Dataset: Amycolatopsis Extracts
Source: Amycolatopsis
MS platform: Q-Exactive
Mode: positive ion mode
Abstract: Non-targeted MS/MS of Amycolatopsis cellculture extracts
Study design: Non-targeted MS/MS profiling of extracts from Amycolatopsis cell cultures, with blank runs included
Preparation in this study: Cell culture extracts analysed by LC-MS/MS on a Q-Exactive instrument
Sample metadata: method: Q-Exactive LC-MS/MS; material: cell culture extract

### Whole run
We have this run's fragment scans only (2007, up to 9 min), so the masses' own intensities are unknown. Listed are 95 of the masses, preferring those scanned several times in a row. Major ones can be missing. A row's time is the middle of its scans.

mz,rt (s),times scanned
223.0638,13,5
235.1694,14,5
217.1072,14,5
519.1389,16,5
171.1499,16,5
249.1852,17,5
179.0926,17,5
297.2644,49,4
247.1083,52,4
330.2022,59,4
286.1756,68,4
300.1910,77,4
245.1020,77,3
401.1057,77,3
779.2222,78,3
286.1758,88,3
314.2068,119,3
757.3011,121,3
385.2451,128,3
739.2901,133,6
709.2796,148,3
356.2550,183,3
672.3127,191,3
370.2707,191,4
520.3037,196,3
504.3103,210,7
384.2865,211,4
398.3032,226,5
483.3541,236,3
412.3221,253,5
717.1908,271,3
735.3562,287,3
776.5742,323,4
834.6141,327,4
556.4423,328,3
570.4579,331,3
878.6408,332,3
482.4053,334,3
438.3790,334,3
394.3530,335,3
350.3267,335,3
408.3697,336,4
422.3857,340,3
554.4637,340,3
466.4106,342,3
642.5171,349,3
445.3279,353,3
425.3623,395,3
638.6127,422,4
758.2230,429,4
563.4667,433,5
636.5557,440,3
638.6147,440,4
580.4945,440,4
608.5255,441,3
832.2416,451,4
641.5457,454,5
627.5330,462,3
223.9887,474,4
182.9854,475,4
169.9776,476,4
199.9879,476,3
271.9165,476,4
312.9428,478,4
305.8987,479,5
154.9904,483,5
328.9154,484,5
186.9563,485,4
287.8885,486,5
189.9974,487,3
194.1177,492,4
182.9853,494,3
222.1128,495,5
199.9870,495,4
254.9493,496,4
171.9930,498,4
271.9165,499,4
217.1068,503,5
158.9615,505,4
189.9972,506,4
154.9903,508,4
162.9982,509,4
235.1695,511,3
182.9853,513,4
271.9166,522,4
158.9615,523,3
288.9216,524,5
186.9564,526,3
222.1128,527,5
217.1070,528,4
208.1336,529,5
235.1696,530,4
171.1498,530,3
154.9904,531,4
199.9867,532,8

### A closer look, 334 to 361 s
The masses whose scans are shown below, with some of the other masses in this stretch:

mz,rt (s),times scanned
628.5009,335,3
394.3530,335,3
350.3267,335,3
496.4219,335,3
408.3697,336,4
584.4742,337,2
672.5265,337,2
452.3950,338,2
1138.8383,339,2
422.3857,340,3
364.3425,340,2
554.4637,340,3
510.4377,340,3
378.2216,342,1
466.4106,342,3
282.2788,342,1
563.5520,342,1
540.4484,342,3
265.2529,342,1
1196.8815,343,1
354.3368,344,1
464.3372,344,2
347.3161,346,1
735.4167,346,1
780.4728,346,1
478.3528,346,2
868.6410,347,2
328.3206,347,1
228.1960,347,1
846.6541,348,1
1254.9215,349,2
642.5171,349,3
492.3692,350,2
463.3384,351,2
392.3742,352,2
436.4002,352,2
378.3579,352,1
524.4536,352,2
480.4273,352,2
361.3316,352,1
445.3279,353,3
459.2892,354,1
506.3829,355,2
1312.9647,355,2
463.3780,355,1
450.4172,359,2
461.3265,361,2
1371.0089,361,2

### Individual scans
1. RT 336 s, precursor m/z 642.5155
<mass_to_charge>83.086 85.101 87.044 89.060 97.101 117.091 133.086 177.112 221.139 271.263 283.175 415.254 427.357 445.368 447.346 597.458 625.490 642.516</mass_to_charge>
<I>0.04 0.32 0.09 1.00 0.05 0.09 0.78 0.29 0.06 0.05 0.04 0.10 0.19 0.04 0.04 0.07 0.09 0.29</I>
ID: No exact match. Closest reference: Polidocanol, CCCCCCCCCCCCOCCOCCOCCOCCOCCOCCOCCOCCOCCO ([M+NH4]+ 600.4681), shifted by +42.0470 (+C3H6). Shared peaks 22, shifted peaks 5. That gives C33H68O10 ([M+NH4]+). Probably C3H6 more (longer chain); the site is not known. The formula is firmer than the structure.
Annotated peaks: m/z 642.516 precursor | m/z 625.490 C33H69O10+ (loss of NH3) | m/z 415.254 C18H39O10+ | m/z 283.175 C12H27O7+ | m/z 221.139 C10H21O5+ | m/z 177.112 C8H17O4+ | m/z 133.086 C6H13O3+ | m/z 117.091 C6H13O2+ | m/z 97.101 C7H13+ | m/z 89.060 C4H9O2+ | m/z 87.044 C4H7O2+ | m/z 85.101 C6H13+ | m/z 83.086 C6H11+

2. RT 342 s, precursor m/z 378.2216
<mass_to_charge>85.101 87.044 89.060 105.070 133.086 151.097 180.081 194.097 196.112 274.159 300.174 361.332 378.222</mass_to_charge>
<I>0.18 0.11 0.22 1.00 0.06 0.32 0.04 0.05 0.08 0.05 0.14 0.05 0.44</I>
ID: Ion C28H28N+, likely [M+H]+ of C28H27N; structure open. (p = 0.99).
Annotated peaks: m/z 378.222 precursor | m/z 300.174 C22H22N+ (loss of C6H6) | m/z 274.159 C20H20N+ | m/z 196.112 C14H14N+ | m/z 194.097 C14H12N+ | m/z 180.081 C13H10N+ | m/z 105.070 C8H9+ | m/z 85.101 C6H13+
Ranked candidates for C28H27N [M+H]+: 4-(1-phenylethyl)-N-[4-(1-phenylethyl)phenyl]aniline, CC(c1ccccc1)c1ccc(Nc2ccc(C(C)c3ccccc3)cc2)cc1: 0.09 | 2-(1-phenylethyl)-N-[2-(1-phenylethyl)phenyl]aniline, CC(c1ccccc1)c1ccccc1Nc1ccccc1C(C)c1ccccc1: 0.09 | other: 0.82

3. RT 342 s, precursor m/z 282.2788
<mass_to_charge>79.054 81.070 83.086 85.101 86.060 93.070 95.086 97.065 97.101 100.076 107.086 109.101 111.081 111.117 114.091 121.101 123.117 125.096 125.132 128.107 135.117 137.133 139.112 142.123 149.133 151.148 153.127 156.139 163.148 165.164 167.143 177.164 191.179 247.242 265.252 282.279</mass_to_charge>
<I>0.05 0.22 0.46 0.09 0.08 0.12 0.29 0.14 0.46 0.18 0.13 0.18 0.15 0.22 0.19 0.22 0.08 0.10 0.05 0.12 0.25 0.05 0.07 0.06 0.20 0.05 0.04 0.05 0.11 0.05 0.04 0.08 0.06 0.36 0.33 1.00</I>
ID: Ion formula C18H36NO+; adduct and structure open. (p = 1.00).
Annotated peaks: m/z 282.279 precursor | m/z 265.252 C18H33O+ (loss of NH3) | m/z 247.242 C18H31+ (loss of H2O + NH3) | m/z 167.143 C11H19O+ | m/z 165.164 C12H21+ | m/z 156.139 C9H18NO+ | m/z 153.127 C10H17O+ | m/z 151.148 C11H19+ | m/z 149.133 C11H17+ | m/z 142.123 C8H16NO+ | m/z 139.112 C9H15O+ | m/z 137.133 C10H17+ | m/z 135.117 C10H15+ | m/z 128.107 C7H14NO+ | m/z 125.132 C9H17+ | m/z 125.096 C8H13O+ | m/z 123.117 C9H15+ | m/z 121.101 C9H13+ | m/z 114.091 C6H12NO+ | m/z 111.117 C8H15+ | m/z 111.081 C7H11O+ | m/z 109.101 C8H13+ | m/z 107.086 C8H11+ | m/z 100.076 C5H10NO+ | m/z 97.101 C7H13+ | m/z 97.065 C6H9O+ | m/z 95.086 C7H11+ | m/z 93.070 C7H9+ | m/z 86.060 C4H8NO+ | m/z 85.101 C6H13+ | m/z 83.086 C6H11+ | m/z 81.070 C6H9+ | m/z 79.054 C6H7+

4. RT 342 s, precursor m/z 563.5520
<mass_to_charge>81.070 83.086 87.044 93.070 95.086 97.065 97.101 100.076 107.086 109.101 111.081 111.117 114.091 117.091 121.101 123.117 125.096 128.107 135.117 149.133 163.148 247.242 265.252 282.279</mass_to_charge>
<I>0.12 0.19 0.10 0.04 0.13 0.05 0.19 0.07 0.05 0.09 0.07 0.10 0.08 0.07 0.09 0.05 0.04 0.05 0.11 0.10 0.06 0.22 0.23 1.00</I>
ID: Ion formula C36H71N2O2+; adduct and structure open. (p = 1.00).
Annotated peaks: m/z 282.279 C18H36NO+ | m/z 265.252 C18H33O+ | m/z 247.242 C18H31+ | m/z 163.148 C12H19+ | m/z 149.133 C11H17+ | m/z 135.117 C10H15+ | m/z 128.107 C7H14NO+ | m/z 125.096 C8H13O+ | m/z 123.117 C9H15+ | m/z 121.101 C9H13+ | m/z 117.091 C6H13O2+ | m/z 114.091 C6H12NO+ | m/z 111.117 C8H15+ | m/z 111.081 C7H11O+ | m/z 109.101 C8H13+ | m/z 107.086 C8H11+ | m/z 100.076 C5H10NO+ | m/z 97.101 C7H13+ | m/z 97.065 C6H9O+ | m/z 95.086 C7H11+ | m/z 93.070 C7H9+ | m/z 87.044 C4H7O2+ | m/z 83.086 C6H11+ | m/z 81.070 C6H9+

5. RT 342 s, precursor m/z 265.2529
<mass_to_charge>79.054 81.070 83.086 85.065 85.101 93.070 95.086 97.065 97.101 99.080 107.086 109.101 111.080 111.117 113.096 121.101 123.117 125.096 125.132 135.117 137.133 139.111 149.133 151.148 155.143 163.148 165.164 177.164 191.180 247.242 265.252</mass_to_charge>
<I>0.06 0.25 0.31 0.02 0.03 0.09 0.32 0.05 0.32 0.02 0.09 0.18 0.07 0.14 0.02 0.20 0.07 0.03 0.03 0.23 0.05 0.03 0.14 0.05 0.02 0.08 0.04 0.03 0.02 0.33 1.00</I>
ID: Ion formula C18H33O+; adduct and structure open. (p = 1.00). Class: Fatty Acyls.
Annotated peaks: m/z 265.252 precursor | m/z 247.242 C18H31+ (loss of H2O) | m/z 191.180 C14H23+ (loss of C4H10O) | m/z 177.164 C13H21+ (loss of C5H12O) | m/z 165.164 C12H21+ | m/z 163.148 C12H19+ | m/z 155.143 C10H19O+ | m/z 151.148 C11H19+ | m/z 149.133 C11H17+ | m/z 139.111 C9H15O+ | m/z 137.133 C10H17+ | m/z 135.117 C10H15+ | m/z 125.132 C9H17+ | m/z 125.096 C8H13O+ | m/z 123.117 C9H15+ | m/z 121.101 C9H13+ | m/z 113.096 C7H13O+ | m/z 111.117 C8H15+ | m/z 111.080 C7H11O+ | m/z 109.101 C8H13+ | m/z 107.086 C8H11+ | m/z 99.080 C6H11O+ | m/z 97.101 C7H13+ | m/z 97.065 C6H9O+ | m/z 95.086 C7H11+ | m/z 93.070 C7H9+ | m/z 85.101 C6H13+ | m/z 85.065 C5H9O+ | m/z 83.086 C6H11+ | m/z 81.070 C6H9+ | m/z 79.054 C6H7+

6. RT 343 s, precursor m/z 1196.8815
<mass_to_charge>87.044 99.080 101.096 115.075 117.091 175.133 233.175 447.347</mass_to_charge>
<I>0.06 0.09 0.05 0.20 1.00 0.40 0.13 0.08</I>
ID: Ion C60H126NO21+, likely [M+NH4]+ of C60H122O21; structure open. (p = 0.80).
Annotated peaks: m/z 447.347 C28H47O4+ | m/z 233.175 C12H25O4+ | m/z 175.133 C9H19O3+ | m/z 117.091 C6H13O2+ | m/z 115.075 C6H11O2+ | m/z 101.096 C6H13O+ | m/z 99.080 C6H11O+ | m/z 87.044 C4H7O2+
Ranked candidates for C60H122O21 [M+NH4]+: CC(O)COC(C)COC(C)COC(C)COC(C)COC(C)COC(C)COC(C)COC(C)COC(C)COC(C)COC(C)COC(C)COC(C)COC(C)COC(C)COC(C)COC(C)COC(C)COC(C)CO: 0.48 | other: 0.52

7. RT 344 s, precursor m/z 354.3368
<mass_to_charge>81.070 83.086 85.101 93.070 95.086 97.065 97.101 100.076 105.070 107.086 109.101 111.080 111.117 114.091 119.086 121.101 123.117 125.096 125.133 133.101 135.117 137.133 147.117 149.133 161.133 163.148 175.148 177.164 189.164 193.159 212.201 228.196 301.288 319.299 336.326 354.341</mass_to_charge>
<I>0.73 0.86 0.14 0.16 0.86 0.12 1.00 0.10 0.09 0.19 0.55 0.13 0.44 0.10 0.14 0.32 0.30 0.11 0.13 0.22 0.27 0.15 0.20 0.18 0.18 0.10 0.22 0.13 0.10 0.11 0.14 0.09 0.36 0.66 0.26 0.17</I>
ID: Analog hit: a known compound | NCCCCCCCCCCCCCCCC(=O)C1CCCCC1 | [M+H]+ | delta +15.9949 | +O. (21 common, 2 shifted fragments) That gives C22H43NO2 ([M+H]+). The formula is firmer than the structure.
Annotated peaks: m/z 354.341 precursor | m/z 319.299 C22H39O+ (loss of H2O + NH3) | m/z 163.148 C12H19+ | m/z 149.133 C11H17+ | m/z 135.117 C10H15+ | m/z 125.133 C9H17+ | m/z 125.096 C8H13O+ | m/z 123.117 C9H15+ | m/z 121.101 C9H13+ | m/z 114.091 C6H12NO+ | m/z 111.117 C8H15+ | m/z 111.080 C7H11O+ | m/z 109.101 C8H13+ | m/z 107.086 C8H11+ | m/z 100.076 C5H10NO+ | m/z 97.101 C7H13+ | m/z 97.065 C6H9O+ | m/z 95.086 C7H11+ | m/z 93.070 C7H9+ | m/z 85.101 C6H13+ | m/z 83.086 C6H11+ | m/z 81.070 C6H9+

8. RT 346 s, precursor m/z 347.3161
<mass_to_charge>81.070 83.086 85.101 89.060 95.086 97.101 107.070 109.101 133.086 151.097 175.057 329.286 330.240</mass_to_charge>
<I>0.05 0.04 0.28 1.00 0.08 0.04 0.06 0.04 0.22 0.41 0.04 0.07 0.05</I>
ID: Ion formula C20H43O4+; adduct and structure open. (p = 1.00). Class: Organooxygen compounds.
Annotated peaks: m/z 151.097 C6H15O4+ | m/z 109.101 C8H13+ | m/z 107.070 C4H11O3+ | m/z 97.101 C7H13+ | m/z 95.086 C7H11+ | m/z 85.101 C6H13+ | m/z 83.086 C6H11+ | m/z 81.070 C6H9+

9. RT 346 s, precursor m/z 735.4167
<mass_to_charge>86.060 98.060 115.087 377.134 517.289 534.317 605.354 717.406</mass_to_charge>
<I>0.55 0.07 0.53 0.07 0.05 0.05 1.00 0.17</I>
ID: Formula C46H55FN2O5 ([M+H]+), rings plus double bonds: 20. No structure assigned.
Annotated peaks: m/z 717.406 C46H54FN2O4+ (loss of H2O) | m/z 534.317 C37H41FNO+ | m/z 115.087 C5H11N2O+ | m/z 98.060 C5H8NO+ | m/z 86.060 C4H8NO+

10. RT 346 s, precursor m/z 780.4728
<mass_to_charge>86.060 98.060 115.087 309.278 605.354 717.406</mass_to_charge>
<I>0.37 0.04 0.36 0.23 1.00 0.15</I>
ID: Low-mass fragments fit 115.087 C5H11N2O+, 86.060 C4H8NO+.

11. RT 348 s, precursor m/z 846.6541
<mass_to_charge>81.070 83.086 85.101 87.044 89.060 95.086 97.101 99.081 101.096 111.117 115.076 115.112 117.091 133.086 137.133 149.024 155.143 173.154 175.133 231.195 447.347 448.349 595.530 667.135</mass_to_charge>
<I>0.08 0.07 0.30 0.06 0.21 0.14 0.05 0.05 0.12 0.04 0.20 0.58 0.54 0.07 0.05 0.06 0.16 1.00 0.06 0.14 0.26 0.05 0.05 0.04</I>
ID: Ion C43H92NO14+, likely [M+NH4]+ of C43H88O14; structure open. (p = 0.80).
Annotated peaks: m/z 447.347 C28H47O4+ | m/z 231.195 C13H27O3+ | m/z 175.133 C9H19O3+ | m/z 173.154 C10H21O2+ | m/z 155.143 C10H19O+ | m/z 149.024 C8H5O3+ | m/z 137.133 C10H17+ | m/z 133.086 C6H13O3+ | m/z 117.091 C6H13O2+ | m/z 115.112 C7H15O+ | m/z 115.076 C6H11O2+ | m/z 111.117 C8H15+ | m/z 101.096 C6H13O+ | m/z 99.081 C6H11O+ | m/z 97.101 C7H13+ | m/z 95.086 C7H11+ | m/z 89.060 C4H9O2+ | m/z 87.044 C4H7O2+ | m/z 85.101 C6H13+ | m/z 83.086 C6H11+ | m/z 81.070 C6H9+
Ranked candidates for C43H88O14 [M+NH4]+: CCCCOCC(C)OCC(C)OCC(C)OCC(C)OCC(C)OCC(C)OCC(C)OCC(C)OCC(C)OCC(C)OCC(C)OCC(C)OCC(C)O (in silico): 0.17 | CCCCOC(C)COC(C)COC(C)COC(C)COC(C)COC(C)COC(C)COC(C)COC(C)COC(C)COC(C)COC(C)COC(C)CO: 0.09 | other: 0.74

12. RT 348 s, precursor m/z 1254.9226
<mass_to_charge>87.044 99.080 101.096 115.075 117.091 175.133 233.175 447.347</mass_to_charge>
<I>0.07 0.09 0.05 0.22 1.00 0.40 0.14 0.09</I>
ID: Likely CC(O)COC(C)COC(C)COC(C)COC(C)COC(C)COC(C)COC(C)COC(C)COC(C)COC(C)COC(C)COC(C)COC(C)COC(C)COC(C)COC(C)COC(C)COC(C)COC(C)COC(C)CO (C63H128O22, [M+NH4]+). (p = 0.77).
Annotated peaks: m/z 447.347 C28H47O4+ | m/z 233.175 C12H25O4+ | m/z 175.133 C9H19O3+ | m/z 117.091 C6H13O2+ | m/z 115.075 C6H11O2+ | m/z 101.096 C6H13O+ | m/z 99.080 C6H11O+ | m/z 87.044 C4H7O2+
Ranked candidates for C63H128O22 [M+NH4]+: CC(O)COC(C)COC(C)COC(C)COC(C)COC(C)COC(C)COC(C)COC(C)COC(C)COC(C)COC(C)COC(C)COC(C)COC(C)COC(C)COC(C)COC(C)COC(C)COC(C)COC(C)CO: 0.77 | other: 0.23

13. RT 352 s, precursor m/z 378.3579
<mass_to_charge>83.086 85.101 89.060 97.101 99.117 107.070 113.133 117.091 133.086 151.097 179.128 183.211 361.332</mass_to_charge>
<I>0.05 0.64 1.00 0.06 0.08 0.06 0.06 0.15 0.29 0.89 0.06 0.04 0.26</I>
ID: [M+NH4]+ of C21H44O4; a weak lead is 2-[2-(2-pentadecoxyethoxy)ethoxy]ethanol, CCCCCCCCCCCCCCCOCCOCCOCCO or something close to it. (p = 0.64).
Annotated peaks: m/z 361.332 C21H45O4+ (loss of NH3) | m/z 183.211 C13H27+ | m/z 179.128 C8H19O4+ | m/z 151.097 C6H15O4+ | m/z 117.091 C6H13O2+ | m/z 113.133 C8H17+ | m/z 107.070 C4H11O3+ | m/z 99.117 C7H15+ | m/z 97.101 C7H13+ | m/z 85.101 C6H13+ | m/z 83.086 C6H11+

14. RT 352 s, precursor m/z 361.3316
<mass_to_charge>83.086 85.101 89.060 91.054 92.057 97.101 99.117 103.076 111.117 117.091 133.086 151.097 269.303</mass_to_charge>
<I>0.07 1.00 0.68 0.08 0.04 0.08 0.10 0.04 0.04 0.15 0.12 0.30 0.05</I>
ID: Appears at about the same time as scan 13, and together they fit one molecule, C21H44O4, as [M+NH4]+ there and [M+H]+ here. That would make the ion C21H45O4+.
Annotated peaks: m/z 151.097 C6H15O4+ | m/z 99.117 C7H15+ | m/z 97.101 C7H13+ | m/z 85.101 C6H13+

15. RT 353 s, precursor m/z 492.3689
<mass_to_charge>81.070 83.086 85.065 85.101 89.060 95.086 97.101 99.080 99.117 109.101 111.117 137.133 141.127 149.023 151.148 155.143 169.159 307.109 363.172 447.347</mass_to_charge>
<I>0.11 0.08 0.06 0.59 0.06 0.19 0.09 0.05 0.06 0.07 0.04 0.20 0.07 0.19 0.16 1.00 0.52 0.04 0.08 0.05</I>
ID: Ion formula probably C29H50NO5+. This spectrum alone may not be enough to confirm it. (p = 0.53).
Annotated peaks: m/z 447.347 C28H47O4+ (loss of CH3NO) | m/z 169.159 C11H21O+ | m/z 155.143 C10H19O+ | m/z 151.148 C11H19+ | m/z 149.023 C8H5O3+ | m/z 141.127 C9H17O+ | m/z 137.133 C10H17+ | m/z 111.117 C8H15+ | m/z 109.101 C8H13+ | m/z 99.117 C7H15+ | m/z 99.080 C6H11O+ | m/z 97.101 C7H13+ | m/z 95.086 C7H11+ | m/z 85.101 C6H13+ | m/z 85.065 C5H9O+ | m/z 83.086 C6H11+ | m/z 81.070 C6H9+

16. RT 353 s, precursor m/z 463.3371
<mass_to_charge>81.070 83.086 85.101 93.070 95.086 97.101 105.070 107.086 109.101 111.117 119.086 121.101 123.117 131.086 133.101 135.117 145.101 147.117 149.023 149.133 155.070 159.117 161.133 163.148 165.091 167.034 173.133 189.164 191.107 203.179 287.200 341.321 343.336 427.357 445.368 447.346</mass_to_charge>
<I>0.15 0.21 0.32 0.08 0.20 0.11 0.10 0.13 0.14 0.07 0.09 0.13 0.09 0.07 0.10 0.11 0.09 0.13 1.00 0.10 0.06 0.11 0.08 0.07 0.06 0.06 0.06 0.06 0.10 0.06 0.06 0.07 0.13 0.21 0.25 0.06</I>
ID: Low-mass fragments fit 173.133 C13H17+, 163.148 C12H19+, 161.133 C12H17+, 159.117 C12H15+, 149.133 C11H17+, 147.117 C11H15+, 145.101 C11H13+, 135.117 C10H15+, 133.101 C10H13+, 131.086 C10H11+, 123.117 C9H15+, 121.101 C9H13+, 119.086 C9H11+, 111.117 C8H15+, 109.101 C8H13+, 107.086 C8H11+, 105.070 C8H9+, 97.101 C7H13+, 95.086 C7H11+, 93.070 C7H9+, 85.101 C6H13+, 83.086 C6H11+, 81.070 C6H9+.

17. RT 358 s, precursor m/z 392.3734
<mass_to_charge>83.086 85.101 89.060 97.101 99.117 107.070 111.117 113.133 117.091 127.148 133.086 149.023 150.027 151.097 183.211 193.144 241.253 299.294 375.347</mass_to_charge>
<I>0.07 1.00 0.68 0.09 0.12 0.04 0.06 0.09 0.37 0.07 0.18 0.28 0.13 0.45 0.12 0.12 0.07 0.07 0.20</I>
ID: Ion C22H50NO4+, likely [M+NH4]+ of C22H46O4; structure open. (p = 0.87).
Annotated peaks: m/z 375.347 C22H47O4+ (loss of NH3) | m/z 299.294 C19H39O2+ | m/z 193.144 C9H21O4+ | m/z 183.211 C13H27+ | m/z 151.097 C6H15O4+ | m/z 127.148 C9H19+ | m/z 117.091 C6H13O2+ | m/z 113.133 C8H17+ | m/z 111.117 C8H15+ | m/z 107.070 C4H11O3+ | m/z 99.117 C7H15+ | m/z 97.101 C7H13+ | m/z 85.101 C6H13+ | m/z 83.086 C6H11+

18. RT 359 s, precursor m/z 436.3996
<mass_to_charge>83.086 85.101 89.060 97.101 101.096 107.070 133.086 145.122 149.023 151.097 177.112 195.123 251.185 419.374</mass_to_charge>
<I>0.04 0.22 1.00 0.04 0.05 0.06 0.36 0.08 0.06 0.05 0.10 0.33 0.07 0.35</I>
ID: [M+NH4]+ of C24H50O5; probably 2-[2-[2-(2-hexadecoxyethoxy)ethoxy]ethoxy]ethanol, CCCCCCCCCCCCCCCCOCCOCCOCCOCCO or a near isomer. (p = 0.72).
Annotated peaks: m/z 419.374 C24H51O5+ (loss of NH3) | m/z 251.185 C12H27O5+ | m/z 195.123 C8H19O5+ | m/z 151.097 C6H15O4+ | m/z 145.122 C8H17O2+ | m/z 107.070 C4H11O3+ | m/z 101.096 C6H13O+ | m/z 97.101 C7H13+ | m/z 85.101 C6H13+ | m/z 83.086 C6H11+

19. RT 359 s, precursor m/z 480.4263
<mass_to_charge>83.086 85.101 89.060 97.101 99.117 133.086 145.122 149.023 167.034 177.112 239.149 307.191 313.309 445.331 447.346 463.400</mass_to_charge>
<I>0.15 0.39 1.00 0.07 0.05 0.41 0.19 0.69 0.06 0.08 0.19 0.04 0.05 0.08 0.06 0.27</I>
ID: [M+NH4]+ of C26H54O6; a weak lead is 2-[2-[2-[2-(2-hexadecoxyethoxy)ethoxy]ethoxy]ethoxy]ethanol, CCCCCCCCCCCCCCCCOCCOCCOCCOCCOCCO or something close to it. (p = 0.50).
Annotated peaks: m/z 463.400 C26H55O6+ (loss of NH3) | m/z 239.149 C10H23O6+ | m/z 145.122 C8H17O2+ | m/z 99.117 C7H15+ | m/z 97.101 C7H13+ | m/z 85.101 C6H13+ | m/z 83.086 C6H11+
Ranked candidates for C26H54O6 [M+NH4]+: 2-[2-[2-[2-(2-hexadecoxyethoxy)ethoxy]ethoxy]ethoxy]ethanol, CCCCCCCCCCCCCCCCOCCOCCOCCOCCOCCO: 0.16 | other: 0.84

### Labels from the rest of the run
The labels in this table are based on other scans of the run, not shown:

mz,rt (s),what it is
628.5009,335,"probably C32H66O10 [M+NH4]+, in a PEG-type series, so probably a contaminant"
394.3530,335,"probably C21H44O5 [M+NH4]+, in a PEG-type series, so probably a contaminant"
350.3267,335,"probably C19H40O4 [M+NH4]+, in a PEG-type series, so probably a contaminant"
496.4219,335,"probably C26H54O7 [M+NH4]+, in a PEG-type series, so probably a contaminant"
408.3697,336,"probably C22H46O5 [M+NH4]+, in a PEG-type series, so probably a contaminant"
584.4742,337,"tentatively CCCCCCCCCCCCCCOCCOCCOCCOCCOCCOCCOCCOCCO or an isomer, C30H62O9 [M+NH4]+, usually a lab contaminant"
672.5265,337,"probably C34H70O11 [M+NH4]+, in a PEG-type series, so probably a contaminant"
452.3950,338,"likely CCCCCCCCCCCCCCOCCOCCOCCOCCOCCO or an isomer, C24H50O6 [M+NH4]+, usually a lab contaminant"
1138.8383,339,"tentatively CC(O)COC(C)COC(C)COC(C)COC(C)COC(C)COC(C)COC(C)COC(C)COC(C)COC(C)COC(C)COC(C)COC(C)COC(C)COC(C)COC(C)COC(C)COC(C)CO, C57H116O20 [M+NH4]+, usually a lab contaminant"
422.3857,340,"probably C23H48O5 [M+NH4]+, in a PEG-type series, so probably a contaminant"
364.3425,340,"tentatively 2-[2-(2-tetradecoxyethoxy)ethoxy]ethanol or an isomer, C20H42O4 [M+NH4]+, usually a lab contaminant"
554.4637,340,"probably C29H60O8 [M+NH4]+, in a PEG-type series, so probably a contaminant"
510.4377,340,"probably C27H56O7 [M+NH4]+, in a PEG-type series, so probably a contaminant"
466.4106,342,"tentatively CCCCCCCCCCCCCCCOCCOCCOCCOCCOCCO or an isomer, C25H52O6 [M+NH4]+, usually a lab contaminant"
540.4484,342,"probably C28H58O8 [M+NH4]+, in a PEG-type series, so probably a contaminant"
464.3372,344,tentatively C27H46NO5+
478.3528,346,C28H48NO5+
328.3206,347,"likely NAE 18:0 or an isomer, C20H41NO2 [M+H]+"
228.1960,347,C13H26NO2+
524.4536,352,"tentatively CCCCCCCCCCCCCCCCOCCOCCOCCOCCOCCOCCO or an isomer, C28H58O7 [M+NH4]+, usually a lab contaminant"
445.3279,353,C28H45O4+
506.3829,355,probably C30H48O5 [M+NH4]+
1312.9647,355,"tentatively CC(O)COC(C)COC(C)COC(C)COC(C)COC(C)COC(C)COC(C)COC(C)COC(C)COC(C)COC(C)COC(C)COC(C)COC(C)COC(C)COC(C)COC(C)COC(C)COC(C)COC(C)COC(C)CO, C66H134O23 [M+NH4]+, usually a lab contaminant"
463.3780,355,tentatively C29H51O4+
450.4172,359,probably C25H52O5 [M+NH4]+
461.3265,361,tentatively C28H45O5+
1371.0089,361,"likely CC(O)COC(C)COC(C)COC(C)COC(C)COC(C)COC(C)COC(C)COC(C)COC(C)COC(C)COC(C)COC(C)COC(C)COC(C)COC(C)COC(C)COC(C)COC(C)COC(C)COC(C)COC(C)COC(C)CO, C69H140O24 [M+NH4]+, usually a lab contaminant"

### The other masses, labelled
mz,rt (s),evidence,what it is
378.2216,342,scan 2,probably C28H27N [M+H]+
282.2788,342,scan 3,C18H36NO+
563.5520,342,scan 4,C36H71N2O2+
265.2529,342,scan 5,C18H33O+
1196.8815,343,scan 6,probably C60H122O21 [M+NH4]+
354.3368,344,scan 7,probably C22H43NO2 [M+H]+
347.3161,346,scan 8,C20H43O4+
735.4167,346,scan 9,probably C46H55FN2O5 [M+H]+
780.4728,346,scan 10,unknown
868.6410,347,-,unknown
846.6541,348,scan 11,probably C43H88O14 [M+NH4]+
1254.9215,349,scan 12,"likely CC(O)COC(C)COC(C)COC(C)COC(C)COC(C)COC(C)COC(C)COC(C)COC(C)COC(C)COC(C)COC(C)COC(C)COC(C)COC(C)COC(C)COC(C)COC(C)COC(C)COC(C)CO, C63H128O22 [M+NH4]+, usually a lab contaminant"
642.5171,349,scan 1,"probably C33H68O10 [M+NH4]+, in a PEG-type series, so probably a contaminant"
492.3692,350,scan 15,tentatively C29H50NO5+
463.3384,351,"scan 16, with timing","probably [M+2Na-H]+ of the molecule that gives 436.4002 (C24H50O5), usually a lab contaminant"
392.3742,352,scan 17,"probably C22H46O4 [M+NH4]+, in a PEG-type series, so probably a contaminant"
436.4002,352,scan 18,"likely 2-[2-[2-(2-hexadecoxyethoxy)ethoxy]ethoxy]ethanol or an isomer, C24H50O5 [M+NH4]+, usually a lab contaminant"
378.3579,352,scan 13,"tentatively 2-[2-(2-pentadecoxyethoxy)ethoxy]ethanol or an isomer, C21H44O4 [M+NH4]+, usually a lab contaminant"
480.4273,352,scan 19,"tentatively 2-[2-[2-[2-(2-hexadecoxyethoxy)ethoxy]ethoxy]ethoxy]ethanol or an isomer, C26H54O6 [M+NH4]+, usually a lab contaminant"
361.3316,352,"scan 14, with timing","probably [M+H]+ of the molecule that gives 378.3579 (tentatively 2-[2-(2-pentadecoxyethoxy)ethoxy]ethanol or an isomer), usually a lab contaminant"
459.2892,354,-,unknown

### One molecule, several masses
- At 352 s, 2 masses probably come from one molecule, likely 2-[2-[2-(2-hexadecoxyethoxy)ethoxy]ethoxy]ethanol or an isomer (C24H50O5), usually a lab contaminant: 436.4002 [M+NH4]+ and 463.3384 [M+2Na-H]+.
- At 352 s, 2 masses probably come from one molecule, tentatively 2-[2-(2-pentadecoxyethoxy)ethoxy]ethanol or an isomer (C21H44O4), usually a lab contaminant: 378.3579 [M+NH4]+ and 361.3316 [M+H]+.